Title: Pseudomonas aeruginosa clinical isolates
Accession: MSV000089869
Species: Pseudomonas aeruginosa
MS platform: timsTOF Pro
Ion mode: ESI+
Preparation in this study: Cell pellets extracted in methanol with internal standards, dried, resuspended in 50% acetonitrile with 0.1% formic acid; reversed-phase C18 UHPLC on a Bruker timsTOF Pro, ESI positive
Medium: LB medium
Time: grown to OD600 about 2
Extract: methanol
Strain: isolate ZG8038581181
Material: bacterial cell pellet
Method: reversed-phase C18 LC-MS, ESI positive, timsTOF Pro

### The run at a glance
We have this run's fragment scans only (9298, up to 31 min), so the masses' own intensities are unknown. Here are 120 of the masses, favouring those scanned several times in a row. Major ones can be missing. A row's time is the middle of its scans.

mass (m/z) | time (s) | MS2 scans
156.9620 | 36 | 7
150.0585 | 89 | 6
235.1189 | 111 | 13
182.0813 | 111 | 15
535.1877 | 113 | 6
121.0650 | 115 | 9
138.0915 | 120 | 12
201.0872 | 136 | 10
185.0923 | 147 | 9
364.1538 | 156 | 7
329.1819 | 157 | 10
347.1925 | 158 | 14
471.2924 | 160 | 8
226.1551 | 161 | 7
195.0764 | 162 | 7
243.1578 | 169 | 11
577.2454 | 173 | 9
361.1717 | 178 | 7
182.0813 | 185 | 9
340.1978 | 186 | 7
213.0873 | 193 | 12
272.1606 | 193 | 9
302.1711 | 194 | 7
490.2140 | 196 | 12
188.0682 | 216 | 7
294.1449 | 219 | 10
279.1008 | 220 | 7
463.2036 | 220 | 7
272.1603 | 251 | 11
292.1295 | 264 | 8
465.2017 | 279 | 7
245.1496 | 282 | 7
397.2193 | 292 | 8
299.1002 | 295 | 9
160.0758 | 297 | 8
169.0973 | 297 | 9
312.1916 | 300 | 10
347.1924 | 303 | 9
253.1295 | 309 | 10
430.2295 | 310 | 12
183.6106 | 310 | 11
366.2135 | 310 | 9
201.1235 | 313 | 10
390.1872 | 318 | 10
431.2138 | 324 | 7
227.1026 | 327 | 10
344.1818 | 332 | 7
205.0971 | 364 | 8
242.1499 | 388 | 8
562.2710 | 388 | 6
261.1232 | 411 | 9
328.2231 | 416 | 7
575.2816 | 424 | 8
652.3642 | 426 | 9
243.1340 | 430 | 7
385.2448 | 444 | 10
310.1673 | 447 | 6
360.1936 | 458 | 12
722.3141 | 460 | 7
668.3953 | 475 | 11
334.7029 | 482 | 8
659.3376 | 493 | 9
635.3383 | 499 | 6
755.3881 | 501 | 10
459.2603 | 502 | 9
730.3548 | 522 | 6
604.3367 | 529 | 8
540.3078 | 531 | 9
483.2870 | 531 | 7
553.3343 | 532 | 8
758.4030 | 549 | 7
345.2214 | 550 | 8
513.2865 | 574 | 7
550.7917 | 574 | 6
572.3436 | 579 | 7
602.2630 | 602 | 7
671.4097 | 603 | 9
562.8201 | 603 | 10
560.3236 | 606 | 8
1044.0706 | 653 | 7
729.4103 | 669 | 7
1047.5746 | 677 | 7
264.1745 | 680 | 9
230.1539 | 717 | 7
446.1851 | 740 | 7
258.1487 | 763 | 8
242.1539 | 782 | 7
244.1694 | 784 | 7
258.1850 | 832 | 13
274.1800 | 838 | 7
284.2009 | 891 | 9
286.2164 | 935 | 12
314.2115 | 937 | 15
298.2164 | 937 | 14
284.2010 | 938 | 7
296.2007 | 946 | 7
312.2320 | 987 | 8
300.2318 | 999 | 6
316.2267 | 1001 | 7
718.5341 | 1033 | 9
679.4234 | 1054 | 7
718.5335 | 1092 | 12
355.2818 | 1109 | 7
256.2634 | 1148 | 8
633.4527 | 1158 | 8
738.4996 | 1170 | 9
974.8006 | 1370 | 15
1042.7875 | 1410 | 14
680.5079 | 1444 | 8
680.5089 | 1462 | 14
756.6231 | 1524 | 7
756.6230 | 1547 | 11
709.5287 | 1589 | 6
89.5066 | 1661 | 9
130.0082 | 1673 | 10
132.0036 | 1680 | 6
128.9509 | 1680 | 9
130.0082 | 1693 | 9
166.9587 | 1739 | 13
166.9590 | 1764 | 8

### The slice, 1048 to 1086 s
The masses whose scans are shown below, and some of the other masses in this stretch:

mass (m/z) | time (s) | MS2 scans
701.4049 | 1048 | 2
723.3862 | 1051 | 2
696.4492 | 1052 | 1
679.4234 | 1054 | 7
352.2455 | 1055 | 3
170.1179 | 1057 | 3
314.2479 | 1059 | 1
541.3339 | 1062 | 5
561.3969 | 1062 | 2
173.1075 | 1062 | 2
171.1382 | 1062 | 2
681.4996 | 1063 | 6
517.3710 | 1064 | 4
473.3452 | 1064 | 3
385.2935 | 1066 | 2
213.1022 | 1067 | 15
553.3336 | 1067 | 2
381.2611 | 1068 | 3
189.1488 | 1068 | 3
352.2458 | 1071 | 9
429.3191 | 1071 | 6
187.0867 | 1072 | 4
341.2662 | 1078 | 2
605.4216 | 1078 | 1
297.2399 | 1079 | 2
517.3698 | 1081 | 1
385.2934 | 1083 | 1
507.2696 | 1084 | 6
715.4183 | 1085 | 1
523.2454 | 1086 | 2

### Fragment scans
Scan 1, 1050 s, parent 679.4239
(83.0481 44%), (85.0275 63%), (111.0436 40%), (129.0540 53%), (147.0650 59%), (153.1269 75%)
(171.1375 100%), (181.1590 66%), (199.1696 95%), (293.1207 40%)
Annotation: Tentatively CCCCCCCCCC(CC(=O)OC(CCCCCCC)CC(=O)O)OC1OC(C)C(O)C(O)C1OC1OC(C)C(O)C(O)C1O or a related isomer (C34H62O13, [M+H]+). Confidence 0.52.
Candidates for C34H62O13 [M+H]+, with the chance of each: 0.11 CCCCCCCCCC(CC(=O)OC(CCCCCCC)CC(=O)O)OC1OC(C)C(O)C(O)C1OC1OC(C)C(O)C(O)C1O; 0.04 CCCCCCCCCC(CC(=O)O)OC(=O)CC(CCCCCCC)OC1OC(C)C(O)C(O)C1OC1OC(C)C(O)C(O)C1O; 0.85 other
Peaks: 199.1696 = C12H23O2+; 181.1590 = C12H21O+; 171.1375 = C10H19O2+; 153.1269 = C10H17O+; 147.0650 = C6H11O4+; 129.0540 = C6H9O3+; 111.0436 = C6H7O2+; 85.0275 = C4H5O2+

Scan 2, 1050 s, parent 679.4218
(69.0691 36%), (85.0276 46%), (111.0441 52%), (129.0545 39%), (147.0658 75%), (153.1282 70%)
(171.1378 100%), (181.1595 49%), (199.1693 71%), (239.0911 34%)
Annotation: Tentatively CCCCCCCCCC(CC(=O)OC(CCCCCCC)CC(=O)O)OC1OC(C)C(O)C(O)C1OC1OC(C)C(O)C(O)C1O or a related isomer (C34H62O13, [M+H]+). Confidence 0.52. Likely class: Fatty Acyls.
Candidates for C34H62O13 [M+H]+, with the chance of each: 0.11 CCCCCCCCCC(CC(=O)OC(CCCCCCC)CC(=O)O)OC1OC(C)C(O)C(O)C1OC1OC(C)C(O)C(O)C1O; 0.04 CCCCCCCCCC(CC(=O)O)OC(=O)CC(CCCCCCC)OC1OC(C)C(O)C(O)C1OC1OC(C)C(O)C(O)C1O; 0.85 other
Peaks: 239.0911 = C12H15O5+; 199.1693 = C12H23O2+; 181.1595 = C12H21O+; 171.1378 = C10H19O2+; 153.1282 = C10H17O+; 147.0658 = C6H11O4+; 129.0545 = C6H9O3+; 111.0441 = C6H7O2+; 85.0276 = C4H5O2+; 69.0691 = C5H9+

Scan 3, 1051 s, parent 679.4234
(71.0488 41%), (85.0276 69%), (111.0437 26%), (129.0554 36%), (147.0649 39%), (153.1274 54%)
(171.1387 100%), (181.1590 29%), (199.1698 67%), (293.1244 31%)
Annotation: Tentatively CCCCCCCCCC(CC(=O)OC(CCCCCCC)CC(=O)O)OC1OC(C)C(O)C(O)C1OC1OC(C)C(O)C(O)C1O or a related isomer (C34H62O13, [M+H]+). Confidence 0.52. Likely class: Fatty Acyls.
Candidates for C34H62O13 [M+H]+, with the chance of each: 0.18 CCCCCCCCCC(CC(=O)OC(CCCCCCC)CC(=O)O)OC1OC(C)C(O)C(O)C1OC1OC(C)C(O)C(O)C1O; 0.14 CCCCCCCCCC(CC(=O)O)OC(=O)CC(CCCCCCC)OC1OC(C)C(O)C(O)C1OC1OC(C)C(O)C(O)C1O; 0.68 other
Peaks: 293.1244 = C12H21O8+; 199.1698 = C12H23O2+; 181.1590 = C12H21O+; 171.1387 = C10H19O2+; 153.1274 = C10H17O+; 147.0649 = C6H11O4+; 129.0554 = C6H9O3+; 111.0437 = C6H7O2+; 85.0276 = C4H5O2+; 71.0488 = C4H7O+

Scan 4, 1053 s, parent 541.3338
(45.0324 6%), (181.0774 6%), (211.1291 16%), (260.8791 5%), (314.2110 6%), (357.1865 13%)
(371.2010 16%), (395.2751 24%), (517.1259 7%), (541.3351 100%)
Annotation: Tentative composition C27H50NaO9+. A better scan would help confirm this.

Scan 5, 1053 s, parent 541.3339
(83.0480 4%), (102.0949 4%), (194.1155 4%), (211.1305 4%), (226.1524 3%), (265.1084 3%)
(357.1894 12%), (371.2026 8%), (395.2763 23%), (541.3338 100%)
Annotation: Tentative composition C27H50NaO9+. Confidence 0.71.
Candidates for C27H50O9 [M+Na]+, with the chance of each: 0.16 CCCCCCCC(COC1OC(C)C(O)C(O)C1O)CC(=O)OC(CCCCCCC)CC(=O)O; 0.04 CCCCCCCC(CC(=O)OC(CCCCCCC)CC(=O)O)OCC1OC(C)C(O)C(O)C1O; 0.04 CCCCCCCCC(CC(=O)OC(CCCCCCC)CC(=O)O)OC1OC(C)C(O)C(O)C1O; 0.76 other
Peaks: 541.3338 = C27H50NaO9+ (precursor); 395.2763 = C21H40NaO5+; 357.1894 = C16H30NaO7+; 265.1084 = C14H17O5+; 211.1305 = C10H20NaO3+

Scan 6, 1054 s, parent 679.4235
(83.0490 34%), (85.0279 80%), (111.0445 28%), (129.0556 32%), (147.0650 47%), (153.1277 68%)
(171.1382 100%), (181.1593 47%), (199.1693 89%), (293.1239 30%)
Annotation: Tentatively CCCCCCCCCC(CC(=O)OC(CCCCCCC)CC(=O)O)OC1OC(C)C(O)C(O)C1OC1OC(C)C(O)C(O)C1O or a related isomer (C34H62O13, [M+H]+). Confidence 0.52. Likely class: Fatty Acyls.
Candidates for C34H62O13 [M+H]+, with the chance of each: 0.11 CCCCCCCCCC(CC(=O)OC(CCCCCCC)CC(=O)O)OC1OC(C)C(O)C(O)C1OC1OC(C)C(O)C(O)C1O; 0.04 CCCCCCCCCC(CC(=O)O)OC(=O)CC(CCCCCCC)OC1OC(C)C(O)C(O)C1OC1OC(C)C(O)C(O)C1O; 0.85 other
Peaks: 293.1239 = C12H21O8+; 199.1693 = C12H23O2+; 181.1593 = C12H21O+; 171.1382 = C10H19O2+; 153.1277 = C10H17O+; 147.0650 = C6H11O4+; 129.0556 = C6H9O3+; 111.0445 = C6H7O2+; 85.0279 = C4H5O2+; 83.0490 = C5H7O+

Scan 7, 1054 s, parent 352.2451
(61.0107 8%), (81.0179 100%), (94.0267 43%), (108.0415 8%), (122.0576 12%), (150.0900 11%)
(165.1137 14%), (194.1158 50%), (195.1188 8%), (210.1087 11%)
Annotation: Ion C18H35NNaO4+, likely [M+Na]+ of C18H35NO4; structure open. Confidence 0.74.
Candidates for C18H35NO4 [M+Na]+, with the chance of each: 0.19 CCCCCCCCC1OOC(CCCCCCCC(N)=O)O1 (in silico); 0.81 other
Peaks: 194.1158 = C9H17NNaO2+; 150.0900 = C7H13NNaO+; 122.0576 = C5H9NNaO+; 108.0415 = C4H7NNaO+; 94.0267 = C3H5NNaO+

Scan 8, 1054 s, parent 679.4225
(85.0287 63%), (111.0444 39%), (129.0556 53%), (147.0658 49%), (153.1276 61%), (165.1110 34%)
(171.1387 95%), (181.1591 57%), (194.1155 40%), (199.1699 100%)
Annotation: Tentatively CCCCCCCCCC(CC(=O)OC(CCCCCCC)CC(=O)O)OC1OC(C)C(O)C(O)C1OC1OC(C)C(O)C(O)C1O or a related isomer (C34H62O13, [M+H]+). Confidence 0.52.
Candidates for C34H62O13 [M+H]+, with the chance of each: 0.11 CCCCCCCCCC(CC(=O)OC(CCCCCCC)CC(=O)O)OC1OC(C)C(O)C(O)C1OC1OC(C)C(O)C(O)C1O; 0.04 CCCCCCCCCC(CC(=O)O)OC(=O)CC(CCCCCCC)OC1OC(C)C(O)C(O)C1OC1OC(C)C(O)C(O)C1O; 0.85 other
Peaks: 199.1699 = C12H23O2+; 181.1591 = C12H21O+; 171.1387 = C10H19O2+; 153.1276 = C10H17O+; 147.0658 = C6H11O4+; 129.0556 = C6H9O3+; 111.0444 = C6H7O2+; 85.0287 = C4H5O2+

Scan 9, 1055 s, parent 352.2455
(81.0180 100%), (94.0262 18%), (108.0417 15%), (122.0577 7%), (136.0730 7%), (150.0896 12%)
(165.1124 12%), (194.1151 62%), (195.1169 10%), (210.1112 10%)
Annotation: Ion C18H35NNaO4+, likely [M+Na]+ of C18H35NO4; structure open. Confidence 0.76.
Candidates for C18H35NO4 [M+Na]+, with the chance of each: 0.19 CCCCCCCCC1OOC(CCCCCCCC(N)=O)O1 (in silico); 0.81 other
Peaks: 210.1112 = C9H17NNaO3+; 194.1151 = C9H17NNaO2+; 165.1124 = C7H17O4+; 150.0896 = C7H13NNaO+; 136.0730 = C6H11NNaO+; 122.0577 = C5H9NNaO+; 108.0417 = C4H7NNaO+; 94.0262 = C3H5NNaO+

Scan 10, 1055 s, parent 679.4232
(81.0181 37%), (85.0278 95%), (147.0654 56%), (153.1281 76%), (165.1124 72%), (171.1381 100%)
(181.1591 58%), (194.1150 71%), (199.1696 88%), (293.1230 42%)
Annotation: Tentatively CCCCCCCCCC(CC(=O)OC(CCCCCCC)CC(=O)O)OC1OC(C)C(O)C(O)C1OC1OC(C)C(O)C(O)C1O or a related isomer (C34H62O13, [M+H]+). Confidence 0.52.
Candidates for C34H62O13 [M+H]+, with the chance of each: 0.11 CCCCCCCCCC(CC(=O)OC(CCCCCCC)CC(=O)O)OC1OC(C)C(O)C(O)C1OC1OC(C)C(O)C(O)C1O; 0.04 CCCCCCCCCC(CC(=O)O)OC(=O)CC(CCCCCCC)OC1OC(C)C(O)C(O)C1OC1OC(C)C(O)C(O)C1O; 0.85 other
Peaks: 293.1230 = C12H21O8+; 199.1696 = C12H23O2+; 181.1591 = C12H21O+; 171.1381 = C10H19O2+; 165.1124 = C7H17O4+; 153.1281 = C10H17O+; 147.0654 = C6H11O4+; 85.0278 = C4H5O2+

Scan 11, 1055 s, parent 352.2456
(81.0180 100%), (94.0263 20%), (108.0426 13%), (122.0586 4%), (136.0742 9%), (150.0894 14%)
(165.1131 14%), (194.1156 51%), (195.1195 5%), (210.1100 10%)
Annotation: Ion C18H35NNaO4+, likely [M+Na]+ of C18H35NO4; structure open. Confidence 0.77.
Candidates for C18H35NO4 [M+Na]+, with the chance of each: 0.19 CCCCCCCCC1OOC(CCCCCCCC(N)=O)O1 (in silico); 0.81 other
Peaks: 210.1100 = C9H17NNaO3+; 194.1156 = C9H17NNaO2+; 165.1131 = C7H17O4+; 150.0894 = C7H13NNaO+; 136.0742 = C6H11NNaO+; 108.0426 = C4H7NNaO+; 94.0263 = C3H5NNaO+

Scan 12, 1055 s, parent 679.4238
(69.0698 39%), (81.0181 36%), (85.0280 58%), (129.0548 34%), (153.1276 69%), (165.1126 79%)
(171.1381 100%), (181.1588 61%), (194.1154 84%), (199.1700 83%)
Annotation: Tentatively CCCCCCCCCC(CC(=O)OC(CCCCCCC)CC(=O)O)OC1OC(C)C(O)C(O)C1OC1OC(C)C(O)C(O)C1O or a related isomer (C34H62O13, [M+H]+). Confidence 0.52. Likely class: Fatty Acyls.
Candidates for C34H62O13 [M+H]+, with the chance of each: 0.11 CCCCCCCCCC(CC(=O)OC(CCCCCCC)CC(=O)O)OC1OC(C)C(O)C(O)C1OC1OC(C)C(O)C(O)C1O; 0.04 CCCCCCCCCC(CC(=O)O)OC(=O)CC(CCCCCCC)OC1OC(C)C(O)C(O)C1OC1OC(C)C(O)C(O)C1O; 0.85 other
Peaks: 199.1700 = C12H23O2+; 181.1588 = C12H21O+; 171.1381 = C10H19O2+; 165.1126 = C7H17O4+; 153.1276 = C10H17O+; 129.0548 = C6H9O3+; 85.0280 = C4H5O2+; 69.0698 = C5H9+

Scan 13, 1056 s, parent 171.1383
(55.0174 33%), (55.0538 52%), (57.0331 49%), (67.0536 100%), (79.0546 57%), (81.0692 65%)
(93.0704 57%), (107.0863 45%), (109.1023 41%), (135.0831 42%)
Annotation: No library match. No confident formula. Small ions: 67.0536 C5H7+, 57.0331 C3H5O+, 55.0538 C4H7+, 55.0174 C3H3O+.

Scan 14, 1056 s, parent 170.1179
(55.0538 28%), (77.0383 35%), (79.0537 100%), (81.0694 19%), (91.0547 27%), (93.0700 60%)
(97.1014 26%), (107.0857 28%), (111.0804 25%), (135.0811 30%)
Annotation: Ion formula C9H16NO2+; adduct and structure open. Confidence 1.00.
Peaks: 135.0811 = C9H11O+ loss of H2O + NH3; 111.0804 = C7H11O+ loss of C2H5NO; 107.0857 = C8H11+ loss of CH5NO2; 97.1014 = C7H13+ loss of C2H3NO2; 93.0700 = C7H9+ loss of C2H7NO2; 91.0547 = C7H7+; 81.0694 = C6H9+ loss of C3H7NO2; 79.0537 = C6H7+ loss of C3H9NO2; 77.0383 = C6H5+; 55.0538 = C4H7+

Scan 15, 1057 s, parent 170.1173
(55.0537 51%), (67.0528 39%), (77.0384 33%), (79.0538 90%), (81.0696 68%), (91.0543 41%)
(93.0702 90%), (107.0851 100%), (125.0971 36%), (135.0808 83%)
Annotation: Ion formula C9H16NO2+; adduct and structure open. Confidence 1.00.
Peaks: 135.0808 = C9H11O+ loss of H2O + NH3; 125.0971 = C8H13O+ loss of CH3NO; 107.0851 = C8H11+ loss of CH5NO2; 93.0702 = C7H9+ loss of C2H7NO2; 91.0543 = C7H7+; 81.0696 = C6H9+ loss of C3H7NO2; 79.0538 = C6H7+ loss of C3H9NO2; 77.0384 = C6H5+; 55.0537 = C4H7+

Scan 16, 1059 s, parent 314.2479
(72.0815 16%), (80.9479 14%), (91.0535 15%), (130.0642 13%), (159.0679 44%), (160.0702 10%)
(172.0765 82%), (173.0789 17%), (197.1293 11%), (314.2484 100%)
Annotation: Ion C21H32NO+, likely [M+H]+ of C21H31NO; structure open. Confidence 0.96.
Candidates for C21H31NO [M+H]+, with the chance of each: 0.43 2-Dodecyl-1H-quinolin-4-one, CCCCCCCCCCCCc1cc(=O)c2ccccc2[nH]1; 0.03 6-dodecylquinolin-8-ol, CCCCCCCCCCCCc1cc(O)c2ncccc2c1; 0.54 other
Peaks: 314.2484 = C21H32NO+ (precursor); 172.0765 = C11H10NO+; 159.0679 = C10H9NO+•; 91.0535 = C7H7+; 72.0815 = C4H10N+

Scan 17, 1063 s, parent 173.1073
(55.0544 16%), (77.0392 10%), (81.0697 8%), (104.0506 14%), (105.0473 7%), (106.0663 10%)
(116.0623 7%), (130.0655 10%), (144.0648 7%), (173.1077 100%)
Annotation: Ion formula C11H13N2+; adduct and structure open. Confidence 0.98.
Peaks: 173.1077 = C11H13N2+ (precursor); 130.0655 = C9H8N+ loss of C2H5N; 116.0623 = C9H8+•; 81.0697 = C6H9+ loss of C5H4N2; 77.0392 = C6H5+ loss of C5H8N2; 55.0544 = C4H7+

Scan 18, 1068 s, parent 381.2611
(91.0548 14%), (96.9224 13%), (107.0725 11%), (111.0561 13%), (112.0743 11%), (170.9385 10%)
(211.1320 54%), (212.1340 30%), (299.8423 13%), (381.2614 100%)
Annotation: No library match. No confident formula. Small ions: 111.0561 C5H7N2O+, 91.0548 C7H7+. Often a marker: 91.0548 (benzyl or tropylium); isomers are possible.

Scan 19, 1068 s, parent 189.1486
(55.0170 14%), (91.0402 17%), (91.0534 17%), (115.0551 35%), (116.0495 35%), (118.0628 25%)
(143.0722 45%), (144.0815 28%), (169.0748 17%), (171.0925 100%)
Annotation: Tentative composition C10H21O3+.

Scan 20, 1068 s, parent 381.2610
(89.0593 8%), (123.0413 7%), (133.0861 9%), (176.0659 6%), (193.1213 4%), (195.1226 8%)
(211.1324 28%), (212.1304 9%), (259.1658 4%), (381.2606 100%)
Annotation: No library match. No confident formula. Small ions: 133.0861 C6H13O3+, 89.0593 C4H9O2+. Often a marker: 133.0861 (polyethylene glycol unit), 89.0593 (polyethylene glycol unit); isomers are possible.

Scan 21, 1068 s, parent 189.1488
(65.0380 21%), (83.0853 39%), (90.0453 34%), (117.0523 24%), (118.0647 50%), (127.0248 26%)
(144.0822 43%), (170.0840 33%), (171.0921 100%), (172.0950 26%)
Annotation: Tentative composition C10H21O3+. A better scan would help confirm this.

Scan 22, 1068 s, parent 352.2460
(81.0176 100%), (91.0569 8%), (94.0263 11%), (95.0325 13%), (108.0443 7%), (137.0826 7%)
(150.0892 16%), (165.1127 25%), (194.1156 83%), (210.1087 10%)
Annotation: Ion C18H35NNaO4+, likely [M+Na]+ of C18H35NO4; structure open. Confidence 0.75.
Candidates for C18H35NO4 [M+Na]+, with the chance of each: 0.19 CCCCCCCCC1OOC(CCCCCCCC(N)=O)O1 (in silico); 0.81 other
Peaks: 194.1156 = C9H17NNaO2+; 165.1127 = C7H17O4+; 150.0892 = C7H13NNaO+; 108.0443 = C6H6NO+; 94.0263 = C3H5NNaO+

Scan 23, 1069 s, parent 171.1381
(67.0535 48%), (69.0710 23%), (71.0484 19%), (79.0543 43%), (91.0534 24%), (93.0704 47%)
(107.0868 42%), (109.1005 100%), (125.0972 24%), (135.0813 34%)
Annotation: Ion formula C10H19O2+; adduct and structure open. Confidence 1.00.
Candidates for C10H18O2 [M+H]+, with the chance of each: 0.14 gamma-Decalactone, CCCCCCC1CCC(=O)O1; 0.09 C=CC1(C)CCC(C(C)(C)O)O1; 0.77 other
Peaks: 109.1005 = C8H13+ loss of C2H6O2; 93.0704 = C7H9+; 91.0534 = C7H7+; 79.0543 = C6H7+; 71.0484 = C4H7O+; 67.0535 = C5H7+

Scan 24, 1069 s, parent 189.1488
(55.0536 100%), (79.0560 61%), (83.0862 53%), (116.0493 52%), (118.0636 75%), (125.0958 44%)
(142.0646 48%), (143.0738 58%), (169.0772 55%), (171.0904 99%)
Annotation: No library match. No confident formula. Small ions: 83.0862 C6H11+, 55.0536 C4H7+.

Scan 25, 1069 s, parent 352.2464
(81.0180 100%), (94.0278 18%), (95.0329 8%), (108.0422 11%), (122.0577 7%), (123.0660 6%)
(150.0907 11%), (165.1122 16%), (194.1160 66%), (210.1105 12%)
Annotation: Ion C18H35NNaO4+, likely [M+Na]+ of C18H35NO4; structure open. Confidence 0.76.
Candidates for C18H35NO4 [M+Na]+, with the chance of each: 0.19 CCCCCCCCC1OOC(CCCCCCCC(N)=O)O1 (in silico); 0.81 other
Peaks: 210.1105 = C9H17NNaO3+; 194.1160 = C9H17NNaO2+; 165.1122 = C7H17O4+; 150.0907 = C9H12NO+; 123.0660 = C4H11O4+; 122.0577 = C5H9NNaO+; 108.0422 = C4H7NNaO+; 94.0278 = C5H4NO+

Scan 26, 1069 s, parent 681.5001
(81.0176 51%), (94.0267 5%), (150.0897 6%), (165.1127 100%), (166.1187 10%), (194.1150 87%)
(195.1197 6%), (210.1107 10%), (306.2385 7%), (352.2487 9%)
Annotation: Tentative composition C36H70N2NaO8+. Another ion of the same compound would help confirm this. Confidence 0.64.
Peaks: 352.2487 = C20H34NO4+; 210.1107 = C9H17NNaO3+; 194.1150 = C9H17NNaO2+; 165.1127 = C7H17O4+; 150.0897 = C7H13NNaO+; 94.0267 = C3H5NNaO+

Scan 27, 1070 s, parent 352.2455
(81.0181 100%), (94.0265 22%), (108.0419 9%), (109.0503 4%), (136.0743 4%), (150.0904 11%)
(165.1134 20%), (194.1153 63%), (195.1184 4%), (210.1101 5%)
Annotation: Ion C18H35NNaO4+, likely [M+Na]+ of C18H35NO4; structure open. Confidence 0.77.
Candidates for C18H35NO4 [M+Na]+, with the chance of each: 0.19 CCCCCCCCC1OOC(CCCCCCCC(N)=O)O1 (in silico); 0.81 other
Peaks: 210.1101 = C9H17NNaO3+; 194.1153 = C9H17NNaO2+; 136.0743 = C6H11NNaO+; 109.0503 = C3H9O4+; 108.0419 = C4H7NNaO+; 94.0265 = C3H5NNaO+

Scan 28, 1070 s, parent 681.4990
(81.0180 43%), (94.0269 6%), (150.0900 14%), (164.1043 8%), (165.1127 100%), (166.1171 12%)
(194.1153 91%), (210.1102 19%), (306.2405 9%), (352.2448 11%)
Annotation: Tentative composition C36H70N2NaO8+. Another ion of the same compound would help confirm this. Confidence 0.63.
Peaks: 352.2448 = C18H35NNaO4+; 306.2405 = C17H33NNaO2+; 210.1102 = C9H17NNaO3+; 194.1153 = C9H17NNaO2+; 165.1127 = C7H17O4+; 164.1043 = C8H15NNaO+; 150.0900 = C7H13NNaO+; 94.0269 = C3H5NNaO+

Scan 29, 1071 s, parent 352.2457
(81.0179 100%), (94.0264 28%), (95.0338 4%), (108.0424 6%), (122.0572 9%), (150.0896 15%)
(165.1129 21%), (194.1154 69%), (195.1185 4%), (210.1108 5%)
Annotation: Ion C18H35NNaO4+, likely [M+Na]+ of C18H35NO4; structure open. Confidence 0.78.
Candidates for C18H35NO4 [M+Na]+, with the chance of each: 0.19 CCCCCCCCC1OOC(CCCCCCCC(N)=O)O1 (in silico); 0.81 other
Peaks: 210.1108 = C9H17NNaO3+; 194.1154 = C9H17NNaO2+; 165.1129 = C7H17O4+; 150.0896 = C7H13NNaO+; 122.0572 = C5H9NNaO+; 108.0424 = C4H7NNaO+; 95.0338 = C2H7O4+; 94.0264 = C3H5NNaO+

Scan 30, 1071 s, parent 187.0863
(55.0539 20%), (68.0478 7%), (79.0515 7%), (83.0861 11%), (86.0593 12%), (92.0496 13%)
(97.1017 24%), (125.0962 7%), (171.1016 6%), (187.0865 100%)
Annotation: Tentative composition C11H11N2O+. A better scan would help confirm this.

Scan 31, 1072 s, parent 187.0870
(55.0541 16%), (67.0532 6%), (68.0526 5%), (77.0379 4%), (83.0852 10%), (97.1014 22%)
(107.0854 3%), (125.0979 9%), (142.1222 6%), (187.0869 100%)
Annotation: Tentative composition C11H11N2O+. A better scan would help confirm this.

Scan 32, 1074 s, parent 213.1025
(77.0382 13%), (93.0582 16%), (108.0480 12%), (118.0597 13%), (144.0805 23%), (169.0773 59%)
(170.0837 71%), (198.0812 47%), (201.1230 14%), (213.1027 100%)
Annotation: Ion formula C13H13N2O+; adduct and structure open. A better scan would help confirm this.

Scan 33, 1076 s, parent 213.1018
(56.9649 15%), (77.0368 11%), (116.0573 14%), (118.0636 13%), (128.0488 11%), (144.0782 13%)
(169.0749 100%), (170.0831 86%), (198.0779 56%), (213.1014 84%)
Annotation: Ion formula C13H13N2O+; adduct and structure open. A better scan would help confirm this.

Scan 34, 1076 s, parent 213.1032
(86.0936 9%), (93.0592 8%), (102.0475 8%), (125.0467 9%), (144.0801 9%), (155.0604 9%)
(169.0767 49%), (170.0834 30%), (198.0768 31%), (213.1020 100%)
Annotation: Ion C13H13N2O+, likely [M+H]+ of C13H12N2O; structure open. A better scan would help confirm this. Confidence 0.86.
Candidates for C13H12N2O [M+H]+, with the chance of each: 0.29 6-Methoxyharman, COc1ccc2[nH]c3c(C)nccc3c2c1; 0.15 Harmine, COc1ccc2c(c1)[nH]c1c(C)nccc12; 0.56 other
Peaks: 213.1020 = C13H13N2O+ (precursor); 170.0834 = C11H10N2+•; 169.0767 = C11H9N2+ loss of C2H4O; 155.0604 = C10H7N2+ loss of C3H6O; 144.0801 = C10H10N+ loss of C3H3NO; 102.0475 = C8H6+•

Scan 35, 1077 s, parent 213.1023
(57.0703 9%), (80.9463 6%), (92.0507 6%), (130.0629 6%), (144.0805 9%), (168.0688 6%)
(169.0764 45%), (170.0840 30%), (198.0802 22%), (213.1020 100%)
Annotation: Ion C13H13N2O+, likely [M+H]+ of C13H12N2O; structure open. A better scan would help confirm this. Confidence 0.82.
Candidates for C13H12N2O [M+H]+, with the chance of each: 0.35 Harmine, COc1ccc2c(c1)[nH]c1c(C)nccc12; 0.10 6-Methoxyharman, COc1ccc2[nH]c3c(C)nccc3c2c1; 0.07 7-methoxy-1-methyl-2H-pyrido[3,4-b]indole, COc1ccc2c3cc[nH]c(C)c-3nc2c1; 0.48 other
Peaks: 213.1020 = C13H13N2O+ (precursor); 170.0840 = C11H10N2+•; 169.0764 = C11H9N2+ loss of C2H4O; 168.0688 = C11H8N2+•; 144.0805 = C10H10N+ loss of C3H3NO

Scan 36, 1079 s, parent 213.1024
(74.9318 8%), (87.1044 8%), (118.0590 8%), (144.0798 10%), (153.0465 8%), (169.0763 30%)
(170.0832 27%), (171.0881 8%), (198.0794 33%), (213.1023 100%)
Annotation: Ion C13H13N2O+, likely [M+H]+ of C13H12N2O; structure open. Confidence 0.88.
Candidates for C13H12N2O [M+H]+, with the chance of each: 0.39 Harmine, COc1ccc2c(c1)[nH]c1c(C)nccc12; 0.12 6-Methoxyharman, COc1ccc2[nH]c3c(C)nccc3c2c1; 0.49 other
Peaks: 213.1023 = C13H13N2O+ (precursor); 198.0794 = C12H10N2O+•; 170.0832 = C11H10N2+•; 169.0763 = C11H9N2+ loss of C2H4O

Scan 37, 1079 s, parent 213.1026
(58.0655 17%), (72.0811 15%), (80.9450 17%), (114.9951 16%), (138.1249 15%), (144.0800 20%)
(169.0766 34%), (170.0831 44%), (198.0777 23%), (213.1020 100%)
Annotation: Ion C13H13N2O+, likely [M+H]+ of C13H12N2O; structure open. Confidence 0.90.
Candidates for C13H12N2O [M+H]+, with the chance of each: 0.30 Harmine, COc1ccc2c(c1)[nH]c1c(C)nccc12; 0.12 6-Methoxyharman, COc1ccc2[nH]c3c(C)nccc3c2c1; 0.58 other
Peaks: 213.1020 = C13H13N2O+ (precursor); 170.0831 = C11H10N2+•; 169.0766 = C11H9N2+ loss of C2H4O; 144.0800 = C10H10N+ loss of C3H3NO; 58.0655 = C3H8N+

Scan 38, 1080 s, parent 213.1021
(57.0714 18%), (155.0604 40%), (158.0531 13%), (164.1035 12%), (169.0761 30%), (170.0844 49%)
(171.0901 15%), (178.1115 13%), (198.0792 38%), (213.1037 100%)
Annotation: Likely Harmine, COc1ccc2c(c1)[nH]c1c(C)nccc12 (C13H12N2O, [M+H]+). Confidence 0.83. Likely class: Harmala alkaloids.
Candidates for C13H12N2O [M+H]+, with the chance of each: 0.83 Harmine, COc1ccc2c(c1)[nH]c1c(C)nccc12; 0.17 other
Peaks: 213.1037 = C13H13N2O+ (precursor); 198.0792 = C12H10N2O+•; 170.0844 = C11H10N2+•; 169.0761 = C11H9N2+ loss of C2H4O; 155.0604 = C10H7N2+ loss of C3H6O

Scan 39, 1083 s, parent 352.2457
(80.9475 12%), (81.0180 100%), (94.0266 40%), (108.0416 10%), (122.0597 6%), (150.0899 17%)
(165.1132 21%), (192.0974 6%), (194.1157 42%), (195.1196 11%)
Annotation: Ion C18H35NNaO4+, likely [M+Na]+ of C18H35NO4; structure open. Confidence 0.75.
Candidates for C18H35NO4 [M+Na]+, with the chance of each: 0.19 CCCCCCCCC1OOC(CCCCCCCC(N)=O)O1 (in silico); 0.81 other
Peaks: 194.1157 = C9H17NNaO2+; 165.1132 = C7H17O4+; 150.0899 = C7H13NNaO+; 122.0597 = C7H8NO+; 108.0416 = C4H7NNaO+; 94.0266 = C3H5NNaO+

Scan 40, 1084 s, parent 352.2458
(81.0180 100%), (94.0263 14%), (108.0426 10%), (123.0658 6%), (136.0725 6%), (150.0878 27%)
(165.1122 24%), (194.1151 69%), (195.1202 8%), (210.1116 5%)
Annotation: Ion C18H35NNaO4+, likely [M+Na]+ of C18H35NO4; structure open. Confidence 0.76.
Candidates for C18H35NO4 [M+Na]+, with the chance of each: 0.19 CCCCCCCCC1OOC(CCCCCCCC(N)=O)O1 (in silico); 0.81 other
Peaks: 194.1151 = C9H17NNaO2+; 165.1122 = C7H17O4+; 136.0725 = C6H11NNaO+; 123.0658 = C4H11O4+; 108.0426 = C4H7NNaO+; 94.0263 = C3H5NNaO+

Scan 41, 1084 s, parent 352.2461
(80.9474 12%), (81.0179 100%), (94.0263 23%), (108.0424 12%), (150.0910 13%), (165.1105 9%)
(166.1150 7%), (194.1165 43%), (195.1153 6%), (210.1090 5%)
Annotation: Ion C18H35NNaO4+, likely [M+Na]+ of C18H35NO4; structure open. Confidence 0.75.
Candidates for C18H35NO4 [M+Na]+, with the chance of each: 0.19 CCCCCCCCC1OOC(CCCCCCCC(N)=O)O1 (in silico); 0.81 other
Peaks: 150.0910 = C9H12NO+; 108.0424 = C4H7NNaO+; 94.0263 = C3H5NNaO+

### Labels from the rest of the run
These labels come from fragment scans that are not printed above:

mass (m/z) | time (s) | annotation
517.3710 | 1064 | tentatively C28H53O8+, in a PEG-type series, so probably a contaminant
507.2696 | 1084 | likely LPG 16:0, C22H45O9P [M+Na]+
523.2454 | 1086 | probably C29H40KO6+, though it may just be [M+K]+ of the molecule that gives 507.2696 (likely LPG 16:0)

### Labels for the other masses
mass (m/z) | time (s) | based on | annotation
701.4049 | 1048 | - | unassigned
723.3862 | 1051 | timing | probably [M+2Na-H]+ of the molecule that gives 679.4234 (C34H62O13)
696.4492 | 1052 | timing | probably [M+NH4]+ of the molecule that gives 679.4234 (C34H62O13)
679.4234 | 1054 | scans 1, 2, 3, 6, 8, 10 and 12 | tentatively CCCCCCCCCC(CC(=O)OC(CCCCCCC)CC(=O)O)OC1OC(C)C(O)C(O)C1OC1OC(C)C(O)C(O)C1O or an isomer, C34H62O13 [M+H]+
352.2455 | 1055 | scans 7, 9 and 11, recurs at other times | probably C18H35NO4 [M+Na]+ (perhaps background, or a peak's tail)
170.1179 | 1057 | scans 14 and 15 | C9H16NO2+
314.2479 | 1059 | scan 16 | probably C21H31NO [M+H]+
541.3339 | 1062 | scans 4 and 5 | tentatively C27H50NaO9+
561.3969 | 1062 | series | likely an ethoxylated polymer, in a series with steps of C2H4O
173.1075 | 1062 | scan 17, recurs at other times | C11H13N2+ (perhaps background, or a peak's tail)
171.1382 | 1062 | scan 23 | C10H19O2+
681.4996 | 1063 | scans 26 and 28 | tentatively C36H70N2NaO8+
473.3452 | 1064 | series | likely an ethoxylated polymer, in a series with steps of C2H4O
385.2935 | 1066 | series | likely an ethoxylated polymer, in a series with steps of C2H4O
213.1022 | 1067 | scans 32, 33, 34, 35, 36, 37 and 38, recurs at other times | likely Harmine, C13H12N2O [M+H]+ (perhaps background, or a peak's tail)
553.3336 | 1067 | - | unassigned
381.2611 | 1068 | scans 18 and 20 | unassigned
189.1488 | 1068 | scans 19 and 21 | tentatively C10H21O3+
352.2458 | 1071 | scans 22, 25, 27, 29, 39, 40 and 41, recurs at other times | probably C18H35NO4 [M+Na]+ (perhaps background, or a peak's tail)
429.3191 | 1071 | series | likely an ethoxylated polymer, in a series with steps of C2H4O
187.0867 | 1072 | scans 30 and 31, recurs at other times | tentatively C11H11N2O+ (perhaps background, or a peak's tail)
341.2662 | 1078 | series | likely an ethoxylated polymer, in a series with steps of C2H4O
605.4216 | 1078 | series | likely an ethoxylated polymer, in a series with steps of C2H4O
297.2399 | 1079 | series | likely an ethoxylated polymer, in a series with steps of C2H4O
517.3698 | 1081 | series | likely an ethoxylated polymer, in a series with steps of C2H4O
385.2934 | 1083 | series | likely an ethoxylated polymer, in a series with steps of C2H4O
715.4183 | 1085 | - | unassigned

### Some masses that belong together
- At 1054 s, 3 masses probably come from one molecule, tentatively CCCCCCCCCC(CC(=O)OC(CCCCCCC)CC(=O)O)OC1OC(C)C(O)C(O)C1OC1OC(C)C(O)C(O)C1O or an isomer (C34H62O13): 679.4234 [M+H]+, 696.4492 [M+NH4]+ and 723.3862 [M+2Na-H]+.